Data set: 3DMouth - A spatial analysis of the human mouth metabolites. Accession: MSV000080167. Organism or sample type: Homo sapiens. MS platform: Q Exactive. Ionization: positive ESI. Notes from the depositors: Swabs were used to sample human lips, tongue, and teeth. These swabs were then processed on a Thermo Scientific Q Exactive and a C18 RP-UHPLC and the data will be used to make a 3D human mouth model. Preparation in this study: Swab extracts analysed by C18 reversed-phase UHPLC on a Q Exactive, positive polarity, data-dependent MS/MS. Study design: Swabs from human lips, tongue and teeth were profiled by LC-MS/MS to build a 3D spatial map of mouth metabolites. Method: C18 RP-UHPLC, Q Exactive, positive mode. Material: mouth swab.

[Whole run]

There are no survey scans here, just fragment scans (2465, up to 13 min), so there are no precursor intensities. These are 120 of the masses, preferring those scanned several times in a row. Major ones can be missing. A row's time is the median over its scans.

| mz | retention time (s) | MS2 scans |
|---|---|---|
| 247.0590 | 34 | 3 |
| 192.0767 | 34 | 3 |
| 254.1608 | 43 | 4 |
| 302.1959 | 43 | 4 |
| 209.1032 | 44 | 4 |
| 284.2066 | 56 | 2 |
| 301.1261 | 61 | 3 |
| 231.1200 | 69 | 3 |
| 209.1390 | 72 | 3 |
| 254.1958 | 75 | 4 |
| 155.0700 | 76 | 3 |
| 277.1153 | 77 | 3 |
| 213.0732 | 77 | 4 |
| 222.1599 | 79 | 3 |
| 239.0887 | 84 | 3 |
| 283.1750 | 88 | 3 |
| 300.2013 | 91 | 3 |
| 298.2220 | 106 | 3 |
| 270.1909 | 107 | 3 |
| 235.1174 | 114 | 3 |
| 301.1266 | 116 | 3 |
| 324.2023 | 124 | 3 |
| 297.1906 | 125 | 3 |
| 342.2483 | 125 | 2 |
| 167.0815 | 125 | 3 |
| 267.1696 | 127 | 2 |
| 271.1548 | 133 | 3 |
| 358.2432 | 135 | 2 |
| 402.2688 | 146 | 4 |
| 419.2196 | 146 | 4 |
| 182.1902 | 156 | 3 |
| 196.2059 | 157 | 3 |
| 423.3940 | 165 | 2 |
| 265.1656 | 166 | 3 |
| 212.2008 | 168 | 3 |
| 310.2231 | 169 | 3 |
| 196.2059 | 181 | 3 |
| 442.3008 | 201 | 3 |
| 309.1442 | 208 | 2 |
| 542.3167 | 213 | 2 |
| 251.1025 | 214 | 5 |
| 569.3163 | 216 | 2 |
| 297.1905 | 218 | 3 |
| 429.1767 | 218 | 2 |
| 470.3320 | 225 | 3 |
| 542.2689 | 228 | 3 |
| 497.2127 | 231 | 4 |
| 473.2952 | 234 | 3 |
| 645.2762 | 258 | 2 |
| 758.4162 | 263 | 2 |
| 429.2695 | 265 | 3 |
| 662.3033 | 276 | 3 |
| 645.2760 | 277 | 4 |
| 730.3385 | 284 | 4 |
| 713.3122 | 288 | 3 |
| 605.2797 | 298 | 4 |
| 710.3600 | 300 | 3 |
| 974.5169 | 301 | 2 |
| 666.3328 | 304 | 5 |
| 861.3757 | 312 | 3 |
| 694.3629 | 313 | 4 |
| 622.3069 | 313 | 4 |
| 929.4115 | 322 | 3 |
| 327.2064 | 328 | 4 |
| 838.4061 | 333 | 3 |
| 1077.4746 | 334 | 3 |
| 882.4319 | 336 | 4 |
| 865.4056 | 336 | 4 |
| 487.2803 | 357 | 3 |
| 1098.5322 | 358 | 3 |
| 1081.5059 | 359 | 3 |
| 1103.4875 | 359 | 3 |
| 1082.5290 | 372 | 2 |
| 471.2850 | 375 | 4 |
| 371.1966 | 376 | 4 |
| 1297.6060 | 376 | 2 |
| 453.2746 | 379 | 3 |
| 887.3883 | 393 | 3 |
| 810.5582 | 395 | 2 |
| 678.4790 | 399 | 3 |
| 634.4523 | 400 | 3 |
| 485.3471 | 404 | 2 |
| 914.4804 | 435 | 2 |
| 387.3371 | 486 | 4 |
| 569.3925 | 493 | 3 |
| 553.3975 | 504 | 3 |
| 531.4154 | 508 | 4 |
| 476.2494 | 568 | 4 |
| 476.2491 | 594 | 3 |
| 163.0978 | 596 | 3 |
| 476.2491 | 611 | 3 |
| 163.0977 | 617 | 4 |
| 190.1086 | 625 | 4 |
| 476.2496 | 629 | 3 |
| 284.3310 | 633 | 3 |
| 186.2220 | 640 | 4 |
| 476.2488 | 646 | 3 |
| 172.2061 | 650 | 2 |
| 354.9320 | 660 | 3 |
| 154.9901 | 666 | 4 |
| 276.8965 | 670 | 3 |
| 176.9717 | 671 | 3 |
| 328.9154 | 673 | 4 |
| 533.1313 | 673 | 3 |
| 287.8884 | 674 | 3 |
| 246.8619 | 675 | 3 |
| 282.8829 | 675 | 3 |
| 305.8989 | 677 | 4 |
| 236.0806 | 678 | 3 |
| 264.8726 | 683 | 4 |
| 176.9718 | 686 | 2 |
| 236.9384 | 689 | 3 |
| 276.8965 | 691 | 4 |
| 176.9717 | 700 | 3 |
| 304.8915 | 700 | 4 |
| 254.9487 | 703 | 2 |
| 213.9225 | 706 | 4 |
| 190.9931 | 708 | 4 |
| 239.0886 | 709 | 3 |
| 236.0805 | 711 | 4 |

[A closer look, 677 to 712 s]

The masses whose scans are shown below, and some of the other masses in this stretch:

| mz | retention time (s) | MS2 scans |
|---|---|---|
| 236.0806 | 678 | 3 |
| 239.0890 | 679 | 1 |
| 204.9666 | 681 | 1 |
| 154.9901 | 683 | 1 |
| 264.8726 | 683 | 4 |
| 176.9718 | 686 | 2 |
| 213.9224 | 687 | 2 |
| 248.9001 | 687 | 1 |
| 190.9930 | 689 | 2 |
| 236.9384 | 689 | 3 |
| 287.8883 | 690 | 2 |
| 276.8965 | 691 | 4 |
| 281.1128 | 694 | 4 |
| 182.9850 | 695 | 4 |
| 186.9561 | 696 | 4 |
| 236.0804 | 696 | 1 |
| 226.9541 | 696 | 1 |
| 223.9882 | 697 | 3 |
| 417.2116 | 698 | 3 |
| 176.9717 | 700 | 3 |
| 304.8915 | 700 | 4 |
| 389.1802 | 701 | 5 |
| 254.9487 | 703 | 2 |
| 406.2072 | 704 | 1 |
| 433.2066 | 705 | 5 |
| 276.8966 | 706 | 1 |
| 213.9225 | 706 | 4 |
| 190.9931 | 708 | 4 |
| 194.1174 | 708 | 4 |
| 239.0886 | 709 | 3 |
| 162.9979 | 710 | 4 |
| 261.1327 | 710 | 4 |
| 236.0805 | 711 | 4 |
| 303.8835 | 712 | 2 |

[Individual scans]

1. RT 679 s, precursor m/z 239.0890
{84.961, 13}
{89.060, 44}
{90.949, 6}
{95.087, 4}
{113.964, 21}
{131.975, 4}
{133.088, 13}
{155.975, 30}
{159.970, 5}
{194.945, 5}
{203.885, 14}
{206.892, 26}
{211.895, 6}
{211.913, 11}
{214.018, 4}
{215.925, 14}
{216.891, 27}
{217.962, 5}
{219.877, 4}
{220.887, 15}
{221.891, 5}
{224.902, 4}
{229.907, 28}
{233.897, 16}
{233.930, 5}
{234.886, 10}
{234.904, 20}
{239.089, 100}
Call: Composition C10H16NaO5+; not identified further. This ion alone may not settle the call. Much of the strong signal is not assigned to this ion.

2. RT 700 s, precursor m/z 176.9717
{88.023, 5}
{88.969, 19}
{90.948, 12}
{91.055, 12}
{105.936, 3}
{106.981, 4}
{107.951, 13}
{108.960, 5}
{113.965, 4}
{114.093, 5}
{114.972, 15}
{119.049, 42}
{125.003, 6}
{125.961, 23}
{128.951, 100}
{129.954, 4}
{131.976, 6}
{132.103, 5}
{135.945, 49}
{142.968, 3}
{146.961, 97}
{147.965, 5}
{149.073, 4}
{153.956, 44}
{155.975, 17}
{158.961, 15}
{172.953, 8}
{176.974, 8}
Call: Reads as inorganic or metal-containing ion. Confidence 0.80.

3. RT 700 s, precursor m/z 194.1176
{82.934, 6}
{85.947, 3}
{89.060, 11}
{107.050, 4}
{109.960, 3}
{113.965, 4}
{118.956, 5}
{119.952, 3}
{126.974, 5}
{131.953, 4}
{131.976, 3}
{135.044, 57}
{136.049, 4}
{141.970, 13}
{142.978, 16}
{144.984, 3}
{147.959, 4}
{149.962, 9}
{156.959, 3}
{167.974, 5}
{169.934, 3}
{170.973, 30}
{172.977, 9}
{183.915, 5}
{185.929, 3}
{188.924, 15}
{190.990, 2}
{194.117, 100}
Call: Composition C11H16NO2+; not identified further.

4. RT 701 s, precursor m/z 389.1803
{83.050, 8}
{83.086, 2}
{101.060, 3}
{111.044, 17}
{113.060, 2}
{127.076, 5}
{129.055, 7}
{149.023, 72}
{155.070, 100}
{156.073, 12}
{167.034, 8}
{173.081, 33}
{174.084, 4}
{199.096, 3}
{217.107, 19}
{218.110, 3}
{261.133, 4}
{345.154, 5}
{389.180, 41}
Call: Tentatively 1,4,7,14,17-pentaoxacyclotricosane-8,13,18,23-tetrone, O=C1CCCCC(=O)OCCOC(=O)CCCCC(=O)OCCOCCO1 (C18H28O9, [M+H]+). Confidence 0.65.
Peak formulas, by exact mass:
  83.050 C5H7O+
  111.044 C6H7O2+
  127.076 C7H11O2+
  129.055 C6H9O3+
  149.023 C8H5O3+
  167.034 C8H7O4+
  217.107 C10H17O5+
  261.133 C12H21O6+
  345.154 C16H25O8+ loss of C2H4O
  389.180 C18H29O9+ precursor
Candidates for C18H28O9 [M+H]+, with the chance of each:
  1,4,7,14,17-pentaoxacyclotricosane-8,13,18,23-tetrone, O=C1CCCCC(=O)OCCOC(=O)CCCCC(=O)OCCOCCO1 0.65
  not listed 0.35

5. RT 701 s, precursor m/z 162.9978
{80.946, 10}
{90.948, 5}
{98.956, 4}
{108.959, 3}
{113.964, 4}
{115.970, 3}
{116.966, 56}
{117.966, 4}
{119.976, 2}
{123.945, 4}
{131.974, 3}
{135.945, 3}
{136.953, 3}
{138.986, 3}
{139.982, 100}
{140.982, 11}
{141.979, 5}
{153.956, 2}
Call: Reads as inorganic or metal-containing ion. Confidence 0.80.

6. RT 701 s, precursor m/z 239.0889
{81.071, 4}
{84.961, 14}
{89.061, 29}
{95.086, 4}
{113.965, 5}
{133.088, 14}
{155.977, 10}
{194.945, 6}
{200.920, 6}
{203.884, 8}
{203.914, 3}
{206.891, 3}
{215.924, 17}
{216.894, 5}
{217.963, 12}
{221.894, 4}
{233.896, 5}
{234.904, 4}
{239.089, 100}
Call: Tentative composition C10H16NaO5+. This ion alone may not settle the call.

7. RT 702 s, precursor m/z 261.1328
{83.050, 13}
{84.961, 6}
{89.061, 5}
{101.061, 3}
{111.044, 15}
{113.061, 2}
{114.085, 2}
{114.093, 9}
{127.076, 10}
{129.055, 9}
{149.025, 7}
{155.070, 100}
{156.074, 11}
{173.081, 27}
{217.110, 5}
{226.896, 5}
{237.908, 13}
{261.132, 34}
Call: Reads as magnesium adduct ion (MgC12H19N3O2+). Confidence 0.65.

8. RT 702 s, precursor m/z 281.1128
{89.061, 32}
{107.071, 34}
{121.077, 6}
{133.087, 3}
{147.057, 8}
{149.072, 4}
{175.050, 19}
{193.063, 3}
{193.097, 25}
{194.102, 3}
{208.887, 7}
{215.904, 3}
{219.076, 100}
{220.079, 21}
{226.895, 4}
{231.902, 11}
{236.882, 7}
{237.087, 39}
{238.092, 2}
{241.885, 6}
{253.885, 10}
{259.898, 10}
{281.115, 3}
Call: Small ions: 107.071 C4H11O3+, 89.061 C4H9O2+. Candidate ion formulas, none certain: C13H17N2O5+ 0.19.

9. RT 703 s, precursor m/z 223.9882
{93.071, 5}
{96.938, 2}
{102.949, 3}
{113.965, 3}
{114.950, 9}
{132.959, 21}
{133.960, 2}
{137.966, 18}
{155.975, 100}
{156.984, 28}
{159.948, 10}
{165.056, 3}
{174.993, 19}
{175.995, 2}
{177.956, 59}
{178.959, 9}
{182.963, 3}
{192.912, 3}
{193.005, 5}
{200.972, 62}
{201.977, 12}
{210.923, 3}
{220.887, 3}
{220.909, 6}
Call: Reads as inorganic or metal-containing ion. Confidence 0.80.

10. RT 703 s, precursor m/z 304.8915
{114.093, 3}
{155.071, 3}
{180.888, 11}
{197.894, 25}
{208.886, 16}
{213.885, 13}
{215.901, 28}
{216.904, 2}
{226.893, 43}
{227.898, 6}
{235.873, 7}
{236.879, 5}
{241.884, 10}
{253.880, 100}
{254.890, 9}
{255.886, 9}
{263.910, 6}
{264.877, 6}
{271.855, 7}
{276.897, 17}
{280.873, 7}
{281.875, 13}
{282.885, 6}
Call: Reads as inorganic or metal-containing ion. Confidence 0.80.

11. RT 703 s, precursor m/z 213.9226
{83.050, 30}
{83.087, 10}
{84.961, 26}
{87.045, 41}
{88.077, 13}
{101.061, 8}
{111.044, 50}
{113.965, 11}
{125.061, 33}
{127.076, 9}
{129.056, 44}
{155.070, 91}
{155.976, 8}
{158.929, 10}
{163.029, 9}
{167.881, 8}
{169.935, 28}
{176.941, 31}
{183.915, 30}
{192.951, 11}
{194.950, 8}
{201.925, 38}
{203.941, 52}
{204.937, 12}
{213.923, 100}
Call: Reads as iron adduct ion (FeC5H3N2O2Cl+). Confidence 0.87.

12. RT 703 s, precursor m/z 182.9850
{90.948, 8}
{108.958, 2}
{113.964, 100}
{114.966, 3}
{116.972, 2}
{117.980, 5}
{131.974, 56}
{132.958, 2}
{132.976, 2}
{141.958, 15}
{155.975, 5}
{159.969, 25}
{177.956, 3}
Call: Reads as inorganic or metal-containing ion. Confidence 0.80.

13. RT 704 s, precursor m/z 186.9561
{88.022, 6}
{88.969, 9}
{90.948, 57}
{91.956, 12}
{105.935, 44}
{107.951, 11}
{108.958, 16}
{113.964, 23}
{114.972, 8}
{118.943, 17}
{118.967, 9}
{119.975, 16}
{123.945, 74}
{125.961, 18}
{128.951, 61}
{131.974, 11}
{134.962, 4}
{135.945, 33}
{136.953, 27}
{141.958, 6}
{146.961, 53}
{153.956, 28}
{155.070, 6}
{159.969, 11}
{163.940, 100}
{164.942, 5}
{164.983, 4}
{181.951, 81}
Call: Reads as inorganic or metal-containing ion. Confidence 0.80.

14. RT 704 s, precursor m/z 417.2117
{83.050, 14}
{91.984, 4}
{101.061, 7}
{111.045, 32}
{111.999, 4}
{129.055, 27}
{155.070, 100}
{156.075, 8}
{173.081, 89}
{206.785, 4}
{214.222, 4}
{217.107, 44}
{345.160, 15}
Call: C20H33O9+; most likely C20H32O9 as [M+H]+. No structure assigned. Confidence 0.72.
Peak formulas, by exact mass:
  83.050 C5H7O+
  101.061 C5H9O2+
  111.045 C6H7O2+
  129.055 C6H9O3+
  217.107 C10H17O5+
  345.160 C16H25O8+ loss of C4H8O
Candidates for C20H32O9 [M+H]+, with the chance of each:
  O=C1CCCCC(=O)OCCOCCOC(=O)CCCCC(=O)OCCCCO1 (in silico) 0.12
  CC1CCOC(=O)CCCCC(=O)OCCOCCOC(=O)CCCCC(=O)O1 (in silico) 0.03
  not listed 0.85

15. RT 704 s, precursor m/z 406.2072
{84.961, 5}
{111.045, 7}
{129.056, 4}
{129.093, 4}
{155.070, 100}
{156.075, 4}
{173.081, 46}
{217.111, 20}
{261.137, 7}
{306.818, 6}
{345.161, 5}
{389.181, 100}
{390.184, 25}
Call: Tentatively 1,4,7,14,17-pentaoxacyclotricosane-8,13,18,23-tetrone, O=C1CCCCC(=O)OCCOC(=O)CCCCC(=O)OCCOCCO1 or a related isomer (C18H28O9, [M+NH4]+). Confidence 0.53. Class: Carboxylic acids and derivatives.
Peak formulas, by exact mass:
  111.045 C6H7O2+
  129.056 C6H9O3+
  129.093 C7H13O2+
  389.181 C18H29O9+ loss of NH3
Candidates for C18H28O9 [M+NH4]+, with the chance of each:
  1,4,7,14,17-pentaoxacyclotricosane-8,13,18,23-tetrone, O=C1CCCCC(=O)OCCOC(=O)CCCCC(=O)OCCOCCO1 0.49
  not listed 0.51

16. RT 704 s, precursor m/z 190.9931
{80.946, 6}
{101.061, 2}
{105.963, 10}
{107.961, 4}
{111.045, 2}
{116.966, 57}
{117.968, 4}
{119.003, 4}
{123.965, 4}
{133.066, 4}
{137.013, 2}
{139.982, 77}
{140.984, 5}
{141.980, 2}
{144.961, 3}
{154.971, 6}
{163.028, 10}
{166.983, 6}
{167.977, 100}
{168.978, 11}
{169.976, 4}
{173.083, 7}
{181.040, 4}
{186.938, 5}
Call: Reads as inorganic or metal-containing ion. Confidence 0.80.

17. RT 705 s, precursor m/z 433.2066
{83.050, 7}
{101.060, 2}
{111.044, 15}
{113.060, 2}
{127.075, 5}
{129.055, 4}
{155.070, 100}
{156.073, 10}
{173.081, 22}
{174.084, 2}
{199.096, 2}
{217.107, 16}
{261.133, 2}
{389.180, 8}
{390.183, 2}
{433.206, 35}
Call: Tentatively 1,4,7,14,17,20-hexaoxacyclohexacosane-8,13,21,26-tetrone, O=C1CCCCC(=O)OCCOCCOC(=O)CCCCC(=O)OCCOCCO1 (C20H32O10, [M+H]+). Confidence 0.67. Class: Carboxylic acids and derivatives.
Peak formulas, by exact mass:
  83.050 C5H7O+
  111.044 C6H7O2+
  127.075 C7H11O2+
  217.107 C10H17O5+
  389.180 C18H29O9+ loss of C2H4O
  433.206 C20H33O10+ precursor
Candidates for C20H32O10 [M+H]+, with the chance of each:
  1,4,7,14,17,20-hexaoxacyclohexacosane-8,13,21,26-tetrone, O=C1CCCCC(=O)OCCOCCOC(=O)CCCCC(=O)OCCOCCO1 0.67
  not listed 0.33

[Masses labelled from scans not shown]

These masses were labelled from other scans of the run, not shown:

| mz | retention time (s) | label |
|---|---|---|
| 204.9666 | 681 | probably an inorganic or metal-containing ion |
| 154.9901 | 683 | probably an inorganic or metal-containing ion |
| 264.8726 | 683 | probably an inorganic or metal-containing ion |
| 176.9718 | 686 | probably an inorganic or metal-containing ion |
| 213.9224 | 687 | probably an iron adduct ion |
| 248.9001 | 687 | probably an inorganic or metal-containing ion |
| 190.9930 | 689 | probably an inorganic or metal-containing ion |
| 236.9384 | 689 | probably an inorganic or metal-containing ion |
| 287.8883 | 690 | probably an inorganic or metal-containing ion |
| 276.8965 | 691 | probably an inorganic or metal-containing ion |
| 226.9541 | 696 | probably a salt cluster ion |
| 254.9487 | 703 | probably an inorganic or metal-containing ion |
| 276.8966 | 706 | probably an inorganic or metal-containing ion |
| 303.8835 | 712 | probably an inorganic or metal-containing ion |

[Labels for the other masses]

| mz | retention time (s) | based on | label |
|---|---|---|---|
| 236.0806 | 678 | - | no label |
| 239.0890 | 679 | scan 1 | probably C10H16NaO5+ (the spectrum may be mixed) |
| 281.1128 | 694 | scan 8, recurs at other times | no label (perhaps background, or a peak's tail) |
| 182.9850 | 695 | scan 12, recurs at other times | probably an inorganic or metal-containing ion (perhaps background, or a peak's tail) |
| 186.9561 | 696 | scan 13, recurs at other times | probably an inorganic or metal-containing ion (perhaps background, or a peak's tail) |
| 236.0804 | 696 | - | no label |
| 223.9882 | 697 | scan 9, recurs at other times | probably an inorganic or metal-containing ion (perhaps background, or a peak's tail) |
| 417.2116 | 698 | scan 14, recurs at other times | probably C20H32O9 [M+H]+ (perhaps background, or a peak's tail) |
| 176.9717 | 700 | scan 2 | probably an inorganic or metal-containing ion |
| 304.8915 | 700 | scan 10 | probably an inorganic or metal-containing ion |
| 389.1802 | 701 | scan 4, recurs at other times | tentatively 1,4,7,14,17-pentaoxacyclotricosane-8,13,18,23-tetrone, C18H28O9 [M+H]+, usually a lab contaminant (perhaps background, or a peak's tail) |
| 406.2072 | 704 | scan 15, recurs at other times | tentatively 1,4,7,14,17-pentaoxacyclotricosane-8,13,18,23-tetrone or an isomer, C18H28O9 [M+NH4]+, usually a lab contaminant (perhaps background, or a peak's tail) |
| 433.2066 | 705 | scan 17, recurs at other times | tentatively 1,4,7,14,17,20-hexaoxacyclohexacosane-8,13,21,26-tetrone, C20H32O10 [M+H]+, usually a lab contaminant (perhaps background, or a peak's tail) |
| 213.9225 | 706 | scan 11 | probably an iron adduct ion |
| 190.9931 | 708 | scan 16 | probably an inorganic or metal-containing ion |
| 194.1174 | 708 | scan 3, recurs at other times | probably C11H16NO2+ (perhaps background, or a peak's tail) |
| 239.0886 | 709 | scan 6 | tentatively C10H16NaO5+ |
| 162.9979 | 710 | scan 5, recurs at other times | probably an inorganic or metal-containing ion (perhaps background, or a peak's tail) |
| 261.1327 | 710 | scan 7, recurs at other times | probably a magnesium adduct ion (perhaps background, or a peak's tail) |
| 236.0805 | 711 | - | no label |